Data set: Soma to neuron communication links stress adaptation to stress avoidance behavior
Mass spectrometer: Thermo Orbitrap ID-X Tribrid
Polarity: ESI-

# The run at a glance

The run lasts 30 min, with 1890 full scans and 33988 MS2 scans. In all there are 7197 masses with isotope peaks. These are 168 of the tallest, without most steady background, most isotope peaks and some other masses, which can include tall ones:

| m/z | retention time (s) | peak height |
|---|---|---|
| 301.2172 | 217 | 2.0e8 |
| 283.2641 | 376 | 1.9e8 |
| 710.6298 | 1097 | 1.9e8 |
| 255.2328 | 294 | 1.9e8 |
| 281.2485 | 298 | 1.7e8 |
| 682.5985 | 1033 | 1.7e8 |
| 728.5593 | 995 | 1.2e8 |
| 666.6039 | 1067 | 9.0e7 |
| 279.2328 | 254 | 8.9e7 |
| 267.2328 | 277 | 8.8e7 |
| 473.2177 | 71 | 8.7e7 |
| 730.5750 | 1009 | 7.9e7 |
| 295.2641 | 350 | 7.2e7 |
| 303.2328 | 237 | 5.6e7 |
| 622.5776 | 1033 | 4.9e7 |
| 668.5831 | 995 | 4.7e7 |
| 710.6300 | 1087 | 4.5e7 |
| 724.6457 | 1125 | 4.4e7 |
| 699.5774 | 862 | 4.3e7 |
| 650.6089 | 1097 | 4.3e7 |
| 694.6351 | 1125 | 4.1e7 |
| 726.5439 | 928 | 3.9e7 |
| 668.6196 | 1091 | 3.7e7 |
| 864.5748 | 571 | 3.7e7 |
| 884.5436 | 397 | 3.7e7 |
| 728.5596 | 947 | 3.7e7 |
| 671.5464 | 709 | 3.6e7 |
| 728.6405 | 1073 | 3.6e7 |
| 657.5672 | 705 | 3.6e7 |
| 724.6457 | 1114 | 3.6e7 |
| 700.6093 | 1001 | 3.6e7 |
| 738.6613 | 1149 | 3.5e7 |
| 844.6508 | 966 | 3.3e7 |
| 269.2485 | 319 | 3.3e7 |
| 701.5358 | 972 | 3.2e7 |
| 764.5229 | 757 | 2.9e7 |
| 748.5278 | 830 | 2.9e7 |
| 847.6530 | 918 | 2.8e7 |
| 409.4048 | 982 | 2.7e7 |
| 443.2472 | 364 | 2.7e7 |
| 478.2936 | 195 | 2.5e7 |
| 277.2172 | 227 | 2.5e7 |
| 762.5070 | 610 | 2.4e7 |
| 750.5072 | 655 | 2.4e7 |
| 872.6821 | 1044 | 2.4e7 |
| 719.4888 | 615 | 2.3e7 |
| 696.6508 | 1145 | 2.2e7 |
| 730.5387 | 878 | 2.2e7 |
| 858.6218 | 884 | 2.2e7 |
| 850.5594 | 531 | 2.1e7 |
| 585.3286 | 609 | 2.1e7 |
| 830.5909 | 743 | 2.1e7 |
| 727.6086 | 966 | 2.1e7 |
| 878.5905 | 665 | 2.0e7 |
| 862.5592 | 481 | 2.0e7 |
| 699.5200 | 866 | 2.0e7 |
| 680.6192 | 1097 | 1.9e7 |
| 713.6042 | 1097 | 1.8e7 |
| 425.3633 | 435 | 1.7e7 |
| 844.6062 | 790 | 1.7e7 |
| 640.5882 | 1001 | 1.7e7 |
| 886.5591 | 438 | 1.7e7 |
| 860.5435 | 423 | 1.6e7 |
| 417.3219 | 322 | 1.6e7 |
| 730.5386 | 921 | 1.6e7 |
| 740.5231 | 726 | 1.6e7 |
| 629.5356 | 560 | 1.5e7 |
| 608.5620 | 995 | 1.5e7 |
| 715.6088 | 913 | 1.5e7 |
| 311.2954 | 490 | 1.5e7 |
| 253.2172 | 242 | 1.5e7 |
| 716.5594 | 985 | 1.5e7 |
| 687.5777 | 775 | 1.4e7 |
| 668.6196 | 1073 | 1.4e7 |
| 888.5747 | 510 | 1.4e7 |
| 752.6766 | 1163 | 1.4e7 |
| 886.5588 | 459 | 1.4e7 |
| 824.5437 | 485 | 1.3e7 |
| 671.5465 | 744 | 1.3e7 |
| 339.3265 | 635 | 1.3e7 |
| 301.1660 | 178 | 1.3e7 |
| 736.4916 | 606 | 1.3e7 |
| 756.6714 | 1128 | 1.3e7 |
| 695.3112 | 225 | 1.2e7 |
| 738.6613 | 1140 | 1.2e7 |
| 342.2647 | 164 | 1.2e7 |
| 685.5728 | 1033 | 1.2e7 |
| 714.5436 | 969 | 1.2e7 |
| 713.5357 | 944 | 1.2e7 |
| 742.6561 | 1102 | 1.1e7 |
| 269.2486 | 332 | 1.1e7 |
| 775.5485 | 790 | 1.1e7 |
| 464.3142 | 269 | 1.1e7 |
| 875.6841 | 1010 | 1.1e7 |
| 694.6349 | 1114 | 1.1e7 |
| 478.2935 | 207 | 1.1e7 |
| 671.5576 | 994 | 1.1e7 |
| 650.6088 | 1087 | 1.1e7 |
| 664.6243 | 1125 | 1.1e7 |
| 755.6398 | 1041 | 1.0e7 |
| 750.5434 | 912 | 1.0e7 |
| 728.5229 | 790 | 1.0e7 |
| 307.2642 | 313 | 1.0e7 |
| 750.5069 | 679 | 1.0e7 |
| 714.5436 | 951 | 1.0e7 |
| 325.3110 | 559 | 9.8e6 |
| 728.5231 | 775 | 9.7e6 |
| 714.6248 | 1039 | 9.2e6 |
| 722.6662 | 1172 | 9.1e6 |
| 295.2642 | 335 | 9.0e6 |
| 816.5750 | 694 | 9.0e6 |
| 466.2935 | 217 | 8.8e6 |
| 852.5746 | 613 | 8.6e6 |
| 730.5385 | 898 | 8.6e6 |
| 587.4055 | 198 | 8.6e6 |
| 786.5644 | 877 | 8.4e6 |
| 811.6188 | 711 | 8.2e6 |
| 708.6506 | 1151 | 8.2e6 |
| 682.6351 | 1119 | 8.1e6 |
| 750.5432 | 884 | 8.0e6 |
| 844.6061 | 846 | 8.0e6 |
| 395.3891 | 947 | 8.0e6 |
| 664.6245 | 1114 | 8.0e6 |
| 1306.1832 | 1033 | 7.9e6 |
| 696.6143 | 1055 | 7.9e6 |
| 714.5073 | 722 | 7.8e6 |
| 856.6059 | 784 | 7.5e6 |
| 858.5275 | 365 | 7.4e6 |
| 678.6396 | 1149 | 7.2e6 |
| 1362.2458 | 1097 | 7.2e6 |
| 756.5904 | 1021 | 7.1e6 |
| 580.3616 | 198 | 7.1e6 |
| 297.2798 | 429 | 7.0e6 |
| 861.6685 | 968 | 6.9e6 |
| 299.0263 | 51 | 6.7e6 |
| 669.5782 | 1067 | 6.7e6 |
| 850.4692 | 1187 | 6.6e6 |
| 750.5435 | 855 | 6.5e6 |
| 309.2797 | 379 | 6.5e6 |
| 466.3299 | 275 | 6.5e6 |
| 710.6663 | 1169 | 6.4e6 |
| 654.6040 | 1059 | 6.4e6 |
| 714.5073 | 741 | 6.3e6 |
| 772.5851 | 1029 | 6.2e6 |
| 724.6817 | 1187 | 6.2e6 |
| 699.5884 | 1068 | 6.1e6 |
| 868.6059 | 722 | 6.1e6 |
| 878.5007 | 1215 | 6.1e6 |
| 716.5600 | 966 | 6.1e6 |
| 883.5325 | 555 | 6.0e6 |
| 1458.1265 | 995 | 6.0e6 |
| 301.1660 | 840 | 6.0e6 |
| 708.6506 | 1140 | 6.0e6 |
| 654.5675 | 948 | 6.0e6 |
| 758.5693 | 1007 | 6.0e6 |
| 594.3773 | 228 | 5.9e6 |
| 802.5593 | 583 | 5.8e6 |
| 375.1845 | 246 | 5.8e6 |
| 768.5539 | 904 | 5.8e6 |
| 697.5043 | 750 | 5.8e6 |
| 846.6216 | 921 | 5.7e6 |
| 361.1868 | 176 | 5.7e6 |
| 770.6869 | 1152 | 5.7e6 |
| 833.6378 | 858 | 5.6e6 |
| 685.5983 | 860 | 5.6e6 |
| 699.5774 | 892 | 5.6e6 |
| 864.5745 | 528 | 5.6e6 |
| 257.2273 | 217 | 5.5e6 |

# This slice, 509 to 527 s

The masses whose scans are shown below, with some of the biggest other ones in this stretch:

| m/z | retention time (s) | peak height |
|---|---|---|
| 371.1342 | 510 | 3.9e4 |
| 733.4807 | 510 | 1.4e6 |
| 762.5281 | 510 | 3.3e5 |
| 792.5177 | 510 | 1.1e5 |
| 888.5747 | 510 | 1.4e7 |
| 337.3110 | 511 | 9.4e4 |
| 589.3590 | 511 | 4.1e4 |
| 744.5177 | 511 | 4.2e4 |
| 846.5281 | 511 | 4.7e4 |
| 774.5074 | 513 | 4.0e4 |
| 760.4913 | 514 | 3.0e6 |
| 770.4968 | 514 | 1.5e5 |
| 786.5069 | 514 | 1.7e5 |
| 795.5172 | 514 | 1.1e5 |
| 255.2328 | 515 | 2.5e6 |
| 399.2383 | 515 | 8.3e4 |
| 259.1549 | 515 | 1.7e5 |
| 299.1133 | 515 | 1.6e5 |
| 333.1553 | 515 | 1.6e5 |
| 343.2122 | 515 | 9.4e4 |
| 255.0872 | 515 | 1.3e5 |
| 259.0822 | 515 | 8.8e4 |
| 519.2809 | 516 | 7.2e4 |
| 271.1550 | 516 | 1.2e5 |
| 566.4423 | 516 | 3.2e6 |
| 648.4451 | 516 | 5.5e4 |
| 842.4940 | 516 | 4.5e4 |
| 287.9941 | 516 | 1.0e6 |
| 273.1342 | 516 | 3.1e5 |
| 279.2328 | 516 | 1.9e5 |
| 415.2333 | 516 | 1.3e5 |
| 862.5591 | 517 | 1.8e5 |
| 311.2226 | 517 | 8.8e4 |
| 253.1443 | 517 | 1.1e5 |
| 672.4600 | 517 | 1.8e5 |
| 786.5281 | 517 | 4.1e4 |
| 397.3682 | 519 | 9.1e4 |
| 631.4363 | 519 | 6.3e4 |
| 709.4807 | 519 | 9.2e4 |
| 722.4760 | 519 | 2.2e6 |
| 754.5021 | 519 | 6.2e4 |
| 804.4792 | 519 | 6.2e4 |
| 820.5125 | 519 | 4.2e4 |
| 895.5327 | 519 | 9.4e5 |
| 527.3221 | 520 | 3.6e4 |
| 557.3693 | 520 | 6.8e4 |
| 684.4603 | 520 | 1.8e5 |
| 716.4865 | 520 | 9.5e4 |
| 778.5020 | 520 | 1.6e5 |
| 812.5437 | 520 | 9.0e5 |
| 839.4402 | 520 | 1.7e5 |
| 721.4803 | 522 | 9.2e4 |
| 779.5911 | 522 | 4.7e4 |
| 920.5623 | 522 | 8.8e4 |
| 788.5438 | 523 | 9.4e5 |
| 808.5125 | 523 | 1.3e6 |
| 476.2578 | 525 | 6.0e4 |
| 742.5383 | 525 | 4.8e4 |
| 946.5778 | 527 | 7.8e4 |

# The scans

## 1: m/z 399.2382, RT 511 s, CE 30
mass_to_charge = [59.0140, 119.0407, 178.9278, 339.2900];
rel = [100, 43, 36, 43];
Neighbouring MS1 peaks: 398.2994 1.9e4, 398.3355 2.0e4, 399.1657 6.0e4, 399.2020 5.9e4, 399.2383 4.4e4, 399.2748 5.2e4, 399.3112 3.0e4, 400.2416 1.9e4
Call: Tentative composition C21H35O7-. Some main peaks are unassigned, so the spectrum may be mixed. The spectrum may be mixed.

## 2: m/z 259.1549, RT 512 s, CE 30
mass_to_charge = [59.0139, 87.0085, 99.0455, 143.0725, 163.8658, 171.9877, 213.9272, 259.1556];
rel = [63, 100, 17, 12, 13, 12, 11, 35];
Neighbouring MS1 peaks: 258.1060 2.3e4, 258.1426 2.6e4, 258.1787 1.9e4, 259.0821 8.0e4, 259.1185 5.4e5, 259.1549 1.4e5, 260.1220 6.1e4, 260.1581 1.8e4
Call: The ion is C13H23O5-. Estimated probability 1.00.
Fragment ions:
- 259.1556: C13H23O5- precursor
- 99.0455: C5H7O2-
- 87.0085: C3H3O3-
- 59.0139: C2H3O2-

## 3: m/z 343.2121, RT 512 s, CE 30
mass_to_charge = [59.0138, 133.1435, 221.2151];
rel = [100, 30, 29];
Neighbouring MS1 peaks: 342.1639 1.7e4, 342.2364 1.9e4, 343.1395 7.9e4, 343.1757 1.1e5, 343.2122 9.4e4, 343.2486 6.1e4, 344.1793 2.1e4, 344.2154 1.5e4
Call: The ion is C18H31O6-. Estimated probability 0.94.
Fragment ions:
- 59.0138: C2H3O2-

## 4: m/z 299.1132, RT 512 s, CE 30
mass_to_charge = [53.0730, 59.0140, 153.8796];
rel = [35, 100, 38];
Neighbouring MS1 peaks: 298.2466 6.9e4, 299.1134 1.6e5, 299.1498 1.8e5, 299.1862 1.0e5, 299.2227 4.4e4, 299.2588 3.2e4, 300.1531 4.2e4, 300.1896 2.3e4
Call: Tentative composition C14H19O7-. Estimated probability 0.85. The spectrum may be mixed.
Fragment ions:
- 59.0140: C2H3O2-

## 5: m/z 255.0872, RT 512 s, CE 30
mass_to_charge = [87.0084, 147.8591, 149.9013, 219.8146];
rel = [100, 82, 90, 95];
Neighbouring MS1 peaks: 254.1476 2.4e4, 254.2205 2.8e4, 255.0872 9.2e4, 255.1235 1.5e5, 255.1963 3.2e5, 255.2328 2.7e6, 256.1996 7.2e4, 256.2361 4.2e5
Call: Tentative composition C12H15O6-. The spectrum may be mixed.

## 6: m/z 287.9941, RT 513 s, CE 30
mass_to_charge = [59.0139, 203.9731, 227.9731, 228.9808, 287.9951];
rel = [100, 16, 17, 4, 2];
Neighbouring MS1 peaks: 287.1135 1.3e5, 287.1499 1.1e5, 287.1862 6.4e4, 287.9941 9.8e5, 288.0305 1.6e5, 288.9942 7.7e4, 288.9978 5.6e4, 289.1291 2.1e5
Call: Neutral losses: C2H4O2 to 227.9731. Candidate ion formulas, none certain: C8H8N3O5P2-, score 0.64; C6H11NO8PS-, score 0.24. Top candidate: [M-H]- of C8H9N3O5P2. Under C8H8N3O5P2-: assigned product ions: 227.9731 C6H4N3O3P2-, 203.9731 C4H4N3O3P2-, 59.0139 C2H3O2-.

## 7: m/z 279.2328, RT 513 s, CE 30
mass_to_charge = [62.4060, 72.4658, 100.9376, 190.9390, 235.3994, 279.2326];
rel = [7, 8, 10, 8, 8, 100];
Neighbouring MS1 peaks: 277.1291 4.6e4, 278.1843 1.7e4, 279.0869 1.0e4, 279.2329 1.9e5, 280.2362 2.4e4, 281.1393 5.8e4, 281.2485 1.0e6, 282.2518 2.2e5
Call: The ion is C18H31O2-. Possibly formed in the source.

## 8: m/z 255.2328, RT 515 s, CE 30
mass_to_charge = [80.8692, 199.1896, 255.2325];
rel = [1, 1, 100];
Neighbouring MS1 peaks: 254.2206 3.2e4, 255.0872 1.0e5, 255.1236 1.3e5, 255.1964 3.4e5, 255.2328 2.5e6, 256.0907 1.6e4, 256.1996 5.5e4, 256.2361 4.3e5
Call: Tentative composition C16H31O2-. This scan alone may not settle the call.

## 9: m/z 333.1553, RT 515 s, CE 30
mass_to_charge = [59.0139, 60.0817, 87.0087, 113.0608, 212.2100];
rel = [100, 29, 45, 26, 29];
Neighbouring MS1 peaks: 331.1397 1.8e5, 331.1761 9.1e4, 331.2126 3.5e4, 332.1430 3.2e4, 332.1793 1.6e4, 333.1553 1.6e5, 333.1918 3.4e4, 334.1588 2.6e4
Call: Tentative composition C15H25O8-. Estimated probability 0.89.
Fragment ions:
- 113.0608: C6H9O2-
- 87.0087: C3H3O3-
- 59.0139: C2H3O2-

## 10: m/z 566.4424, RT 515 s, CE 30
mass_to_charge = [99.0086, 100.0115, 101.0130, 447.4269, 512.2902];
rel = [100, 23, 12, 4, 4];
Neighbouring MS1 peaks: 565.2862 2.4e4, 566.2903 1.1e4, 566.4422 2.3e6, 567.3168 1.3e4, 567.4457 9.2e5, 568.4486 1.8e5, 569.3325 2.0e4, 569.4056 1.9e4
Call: Tentative composition C33H60NO6-. This scan alone may not settle the call. Estimated probability 0.71.
Fragment ions:
- 99.0086: C4H3O3-

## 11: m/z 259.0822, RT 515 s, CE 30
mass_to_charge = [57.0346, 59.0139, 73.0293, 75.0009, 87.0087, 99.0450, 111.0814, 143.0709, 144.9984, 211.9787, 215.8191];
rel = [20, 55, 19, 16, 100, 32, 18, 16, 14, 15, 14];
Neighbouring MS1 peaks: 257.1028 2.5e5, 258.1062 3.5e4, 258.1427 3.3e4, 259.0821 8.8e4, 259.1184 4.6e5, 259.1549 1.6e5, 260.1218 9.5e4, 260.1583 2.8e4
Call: The ion is C11H15O7-. Estimated probability 0.99.
Fragment ions:
- 143.0709: C7H11O3-
- 111.0814: C7H11O-
- 99.0450: C5H7O2-
- 87.0087: C3H3O3-
- 73.0293: C3H5O2-
- 59.0139: C2H3O2-
- 57.0346: C3H5O-

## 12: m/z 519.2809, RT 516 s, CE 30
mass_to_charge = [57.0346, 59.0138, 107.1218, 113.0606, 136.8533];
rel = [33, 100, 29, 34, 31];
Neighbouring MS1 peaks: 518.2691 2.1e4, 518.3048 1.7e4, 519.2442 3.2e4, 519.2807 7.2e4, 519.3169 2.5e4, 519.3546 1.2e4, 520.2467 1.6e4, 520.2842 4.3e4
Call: Tentative composition C25H43O11-. This scan alone may not settle the call. Estimated probability 0.71.
Fragment ions:
- 113.0606: C6H9O2-
- 59.0138: C2H3O2-
- 57.0346: C3H5O-

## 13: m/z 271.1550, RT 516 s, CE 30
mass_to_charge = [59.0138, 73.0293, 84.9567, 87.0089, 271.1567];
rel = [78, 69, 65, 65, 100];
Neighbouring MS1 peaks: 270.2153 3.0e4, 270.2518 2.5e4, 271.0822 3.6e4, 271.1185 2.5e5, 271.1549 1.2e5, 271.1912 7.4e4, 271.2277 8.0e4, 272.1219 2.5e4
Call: Tentative composition C14H23O5-. Estimated probability 0.85. The spectrum may be mixed.
Fragment ions:
- 271.1567: C14H23O5- precursor
- 87.0089: C3H3O3-
- 73.0293: C3H5O2-
- 59.0138: C2H3O2-

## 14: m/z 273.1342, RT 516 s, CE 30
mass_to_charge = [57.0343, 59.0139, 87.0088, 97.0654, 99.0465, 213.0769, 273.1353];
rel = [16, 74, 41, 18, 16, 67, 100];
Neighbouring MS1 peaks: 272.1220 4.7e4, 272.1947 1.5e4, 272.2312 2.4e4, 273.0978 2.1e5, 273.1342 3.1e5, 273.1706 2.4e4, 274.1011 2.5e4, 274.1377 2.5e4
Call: The ion is C13H21O6-. Estimated probability 1.00.
Fragment ions:
- 273.1353: C13H21O6- precursor
- 213.0769: C10H13O5- loss of C3H8O
- 97.0654: C6H9O-
- 87.0088: C3H3O3-
- 59.0139: C2H3O2-
- 57.0343: C3H5O-

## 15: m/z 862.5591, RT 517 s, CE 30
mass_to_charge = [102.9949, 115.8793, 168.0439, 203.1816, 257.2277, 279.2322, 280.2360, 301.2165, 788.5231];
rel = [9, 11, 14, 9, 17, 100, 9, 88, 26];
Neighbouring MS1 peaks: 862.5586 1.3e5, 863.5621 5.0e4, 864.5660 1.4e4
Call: PC 18:2_20:5, C46H78NO8P, [M+CH3COO]-; phosphatidylcholine by its class-specific fragments. Double-bond positions are not determined.
Fragment ions:
- 788.5231: C45H75NO8P- loss of C3H6O2
- 301.2165: C20H29O2-
- 279.2322: C18H31O2-
- 257.2277: C19H29-
- 168.0439: C4H11NO4P-

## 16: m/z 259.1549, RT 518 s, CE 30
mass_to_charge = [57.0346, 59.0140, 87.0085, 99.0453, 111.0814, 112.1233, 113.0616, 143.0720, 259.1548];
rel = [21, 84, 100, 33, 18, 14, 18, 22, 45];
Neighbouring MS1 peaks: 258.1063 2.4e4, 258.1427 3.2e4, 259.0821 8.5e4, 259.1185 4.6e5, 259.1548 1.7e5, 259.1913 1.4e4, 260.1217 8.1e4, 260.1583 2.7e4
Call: The ion is C13H23O5-. Estimated probability 1.00.
Fragment ions:
- 259.1548: C13H23O5- precursor
- 143.0720: C7H11O3-
- 113.0616: C6H9O2-
- 111.0814: C7H11O-
- 99.0453: C5H7O2-
- 87.0085: C3H3O3-
- 59.0140: C2H3O2-
- 57.0346: C3H5O-

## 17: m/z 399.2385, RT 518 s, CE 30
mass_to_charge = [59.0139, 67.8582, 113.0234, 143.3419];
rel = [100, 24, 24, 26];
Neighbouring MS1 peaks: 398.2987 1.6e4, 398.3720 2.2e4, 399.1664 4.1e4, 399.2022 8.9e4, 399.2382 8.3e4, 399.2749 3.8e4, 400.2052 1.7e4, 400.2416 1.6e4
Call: The ion is C21H35O7-. This scan alone may not settle the call. Estimated probability 0.97. The spectrum may be mixed.
Fragment ions:
- 59.0139: C2H3O2-

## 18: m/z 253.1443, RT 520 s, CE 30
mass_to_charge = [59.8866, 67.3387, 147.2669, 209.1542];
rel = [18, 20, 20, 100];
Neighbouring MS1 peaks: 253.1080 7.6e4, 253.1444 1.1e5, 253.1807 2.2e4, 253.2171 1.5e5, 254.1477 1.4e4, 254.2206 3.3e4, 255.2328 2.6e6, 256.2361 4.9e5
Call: Ion C14H21O4-, likely [M-H]- of C14H22O4; structure open. This scan alone may not settle the call. Estimated probability 0.81. The spectrum may be mixed.
Fragment ions:
- 209.1542: C13H21O2- loss of CO2
Possible structures for C14H22O4 [M-H]- (probability):
- C=C1C(=O)OC(CCCCCCCC)C1C(=O)O 0.23
- 4-methyl-2-octyl-5-oxo-2H-furan-3-carboxylic acid, CCCCCCCCC1OC(=O)C(C)=C1C(=O)O 0.03
- something else 0.74

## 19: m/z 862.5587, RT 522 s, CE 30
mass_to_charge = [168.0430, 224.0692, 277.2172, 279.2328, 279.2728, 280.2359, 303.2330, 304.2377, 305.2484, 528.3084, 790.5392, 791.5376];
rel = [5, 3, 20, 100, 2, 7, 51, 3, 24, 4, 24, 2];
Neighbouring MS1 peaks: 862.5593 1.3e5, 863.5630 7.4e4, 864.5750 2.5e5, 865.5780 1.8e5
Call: Ion C48H81NO10P-, likely [M+CH3COO]- of C46H78NO8P; structure open. Estimated probability 0.98.
Fragment ions:
- 790.5392: C45H77NO8P- loss of C3H4O2
- 305.2484: C20H33O2-
- 303.2330: C20H31O2-
- 279.2328: C18H31O2-
- 277.2172: C18H29O2-
- 168.0430: C4H11NO4P-

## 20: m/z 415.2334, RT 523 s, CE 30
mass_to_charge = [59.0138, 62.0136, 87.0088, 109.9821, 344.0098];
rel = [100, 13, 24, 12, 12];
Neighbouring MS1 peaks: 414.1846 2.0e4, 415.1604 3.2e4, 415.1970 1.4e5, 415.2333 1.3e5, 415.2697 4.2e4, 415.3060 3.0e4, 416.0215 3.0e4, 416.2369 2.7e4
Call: The ion is C21H35O8-. Estimated probability 0.91.
Fragment ions:
- 87.0088: C3H3O3-
- 59.0138: C2H3O2-

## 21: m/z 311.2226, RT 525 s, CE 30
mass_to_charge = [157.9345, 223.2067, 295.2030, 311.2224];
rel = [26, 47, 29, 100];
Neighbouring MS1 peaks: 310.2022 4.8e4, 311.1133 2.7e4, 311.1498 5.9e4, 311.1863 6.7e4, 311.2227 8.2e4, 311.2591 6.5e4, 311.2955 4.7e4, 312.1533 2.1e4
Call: The ion is C18H31O4-. This scan alone may not settle the call. The spectrum may be mixed.

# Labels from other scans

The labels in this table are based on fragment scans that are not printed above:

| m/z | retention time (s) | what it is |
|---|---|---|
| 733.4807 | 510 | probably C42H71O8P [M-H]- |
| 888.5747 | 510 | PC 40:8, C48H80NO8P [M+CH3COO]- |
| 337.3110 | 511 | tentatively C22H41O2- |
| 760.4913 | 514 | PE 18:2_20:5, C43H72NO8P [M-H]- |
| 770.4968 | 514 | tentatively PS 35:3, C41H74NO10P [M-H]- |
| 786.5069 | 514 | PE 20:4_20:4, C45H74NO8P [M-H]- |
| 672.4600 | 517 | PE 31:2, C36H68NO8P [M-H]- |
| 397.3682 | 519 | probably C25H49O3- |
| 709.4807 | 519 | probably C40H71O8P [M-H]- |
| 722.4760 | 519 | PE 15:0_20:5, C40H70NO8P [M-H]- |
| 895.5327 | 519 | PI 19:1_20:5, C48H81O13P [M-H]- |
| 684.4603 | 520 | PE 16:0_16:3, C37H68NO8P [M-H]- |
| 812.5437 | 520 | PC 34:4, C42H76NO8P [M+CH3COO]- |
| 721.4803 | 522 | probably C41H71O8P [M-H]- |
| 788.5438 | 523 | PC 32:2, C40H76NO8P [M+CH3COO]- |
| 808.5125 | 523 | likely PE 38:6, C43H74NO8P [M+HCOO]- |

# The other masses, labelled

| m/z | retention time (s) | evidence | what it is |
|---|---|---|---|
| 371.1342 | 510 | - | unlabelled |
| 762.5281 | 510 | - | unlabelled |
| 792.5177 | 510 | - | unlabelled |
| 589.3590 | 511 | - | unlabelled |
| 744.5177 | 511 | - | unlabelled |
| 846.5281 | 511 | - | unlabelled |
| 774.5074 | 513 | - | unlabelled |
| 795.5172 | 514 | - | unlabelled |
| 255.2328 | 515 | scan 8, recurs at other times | tentatively C16H31O2- (perhaps background, or a peak's tail) |
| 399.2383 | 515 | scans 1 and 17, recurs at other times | tentatively C21H35O7- (the spectrum may be mixed) (perhaps background, or a peak's tail) |
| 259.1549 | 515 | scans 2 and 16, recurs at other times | C13H23O5- (perhaps background, or a peak's tail) |
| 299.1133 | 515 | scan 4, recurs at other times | tentatively C14H19O7- (the spectrum may be mixed) (perhaps background, or a peak's tail) |
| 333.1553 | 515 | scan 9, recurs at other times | tentatively C15H25O8- (perhaps background, or a peak's tail) |
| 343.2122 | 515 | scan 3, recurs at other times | C18H31O6- (perhaps background, or a peak's tail) |
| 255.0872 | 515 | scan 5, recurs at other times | tentatively C12H15O6- (the spectrum may be mixed) (perhaps background, or a peak's tail) |
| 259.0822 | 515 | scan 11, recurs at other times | C11H15O7- (perhaps background, or a peak's tail) |
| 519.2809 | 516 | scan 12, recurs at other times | tentatively C25H43O11- (perhaps background, or a peak's tail) |
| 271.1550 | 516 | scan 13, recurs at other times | tentatively C14H23O5- (the spectrum may be mixed) (perhaps background, or a peak's tail) |
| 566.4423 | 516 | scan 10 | tentatively C33H60NO6- |
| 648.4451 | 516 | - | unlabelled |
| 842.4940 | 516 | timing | probably [M-H+CH3COONa]- of the molecule that gives 760.4913 (PE 18:2_20:5) |
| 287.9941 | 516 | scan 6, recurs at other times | unlabelled (perhaps background, or a peak's tail) |
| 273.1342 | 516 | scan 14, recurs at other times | C13H21O6- (perhaps background, or a peak's tail) |
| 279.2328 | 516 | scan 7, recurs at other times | probably C18H31O2- (perhaps background, or a peak's tail) |
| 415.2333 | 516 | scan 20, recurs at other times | C21H35O8- (perhaps background, or a peak's tail) |
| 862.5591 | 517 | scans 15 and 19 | PC 18:2_20:5, C46H78NO8P [M+CH3COO]- |
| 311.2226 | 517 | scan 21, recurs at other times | probably C18H31O4- (the spectrum may be mixed) (perhaps background, or a peak's tail) |
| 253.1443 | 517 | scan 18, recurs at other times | probably C14H22O4 [M-H]- (the spectrum may be mixed) (perhaps background, or a peak's tail) |
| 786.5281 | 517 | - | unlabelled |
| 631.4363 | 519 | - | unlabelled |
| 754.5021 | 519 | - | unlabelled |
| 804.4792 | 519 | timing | probably [M-H+CH3COONa]- of the molecule that gives 722.4760 (PE 15:0_20:5) |
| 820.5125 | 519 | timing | probably [M-H+HCOONa]- of the molecule that gives 812.5437 (PC 34:4) |
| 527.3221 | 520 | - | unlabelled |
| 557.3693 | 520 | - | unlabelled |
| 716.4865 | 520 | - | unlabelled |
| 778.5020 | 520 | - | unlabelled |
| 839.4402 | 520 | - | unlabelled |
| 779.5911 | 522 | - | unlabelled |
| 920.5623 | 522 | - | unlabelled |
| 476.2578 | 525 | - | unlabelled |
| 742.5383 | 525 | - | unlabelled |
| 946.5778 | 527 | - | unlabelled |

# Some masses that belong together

- At 514 s, 2 masses probably come from one molecule, PE 18:2_20:5 (C43H72NO8P): 760.4913 [M-H]- and 842.4940 [M-H+CH3COONa]-.
- At 519 s, 2 masses probably come from one molecule, PE 15:0_20:5 (C40H70NO8P): 722.4760 [M-H]- and 804.4792 [M-H+CH3COONa]-.
- At 520 s, 2 masses probably come from one molecule, PC 34:4 (C42H76NO8P): 812.5437 [M+CH3COO]- and 820.5125 [M-H+HCOONa]-.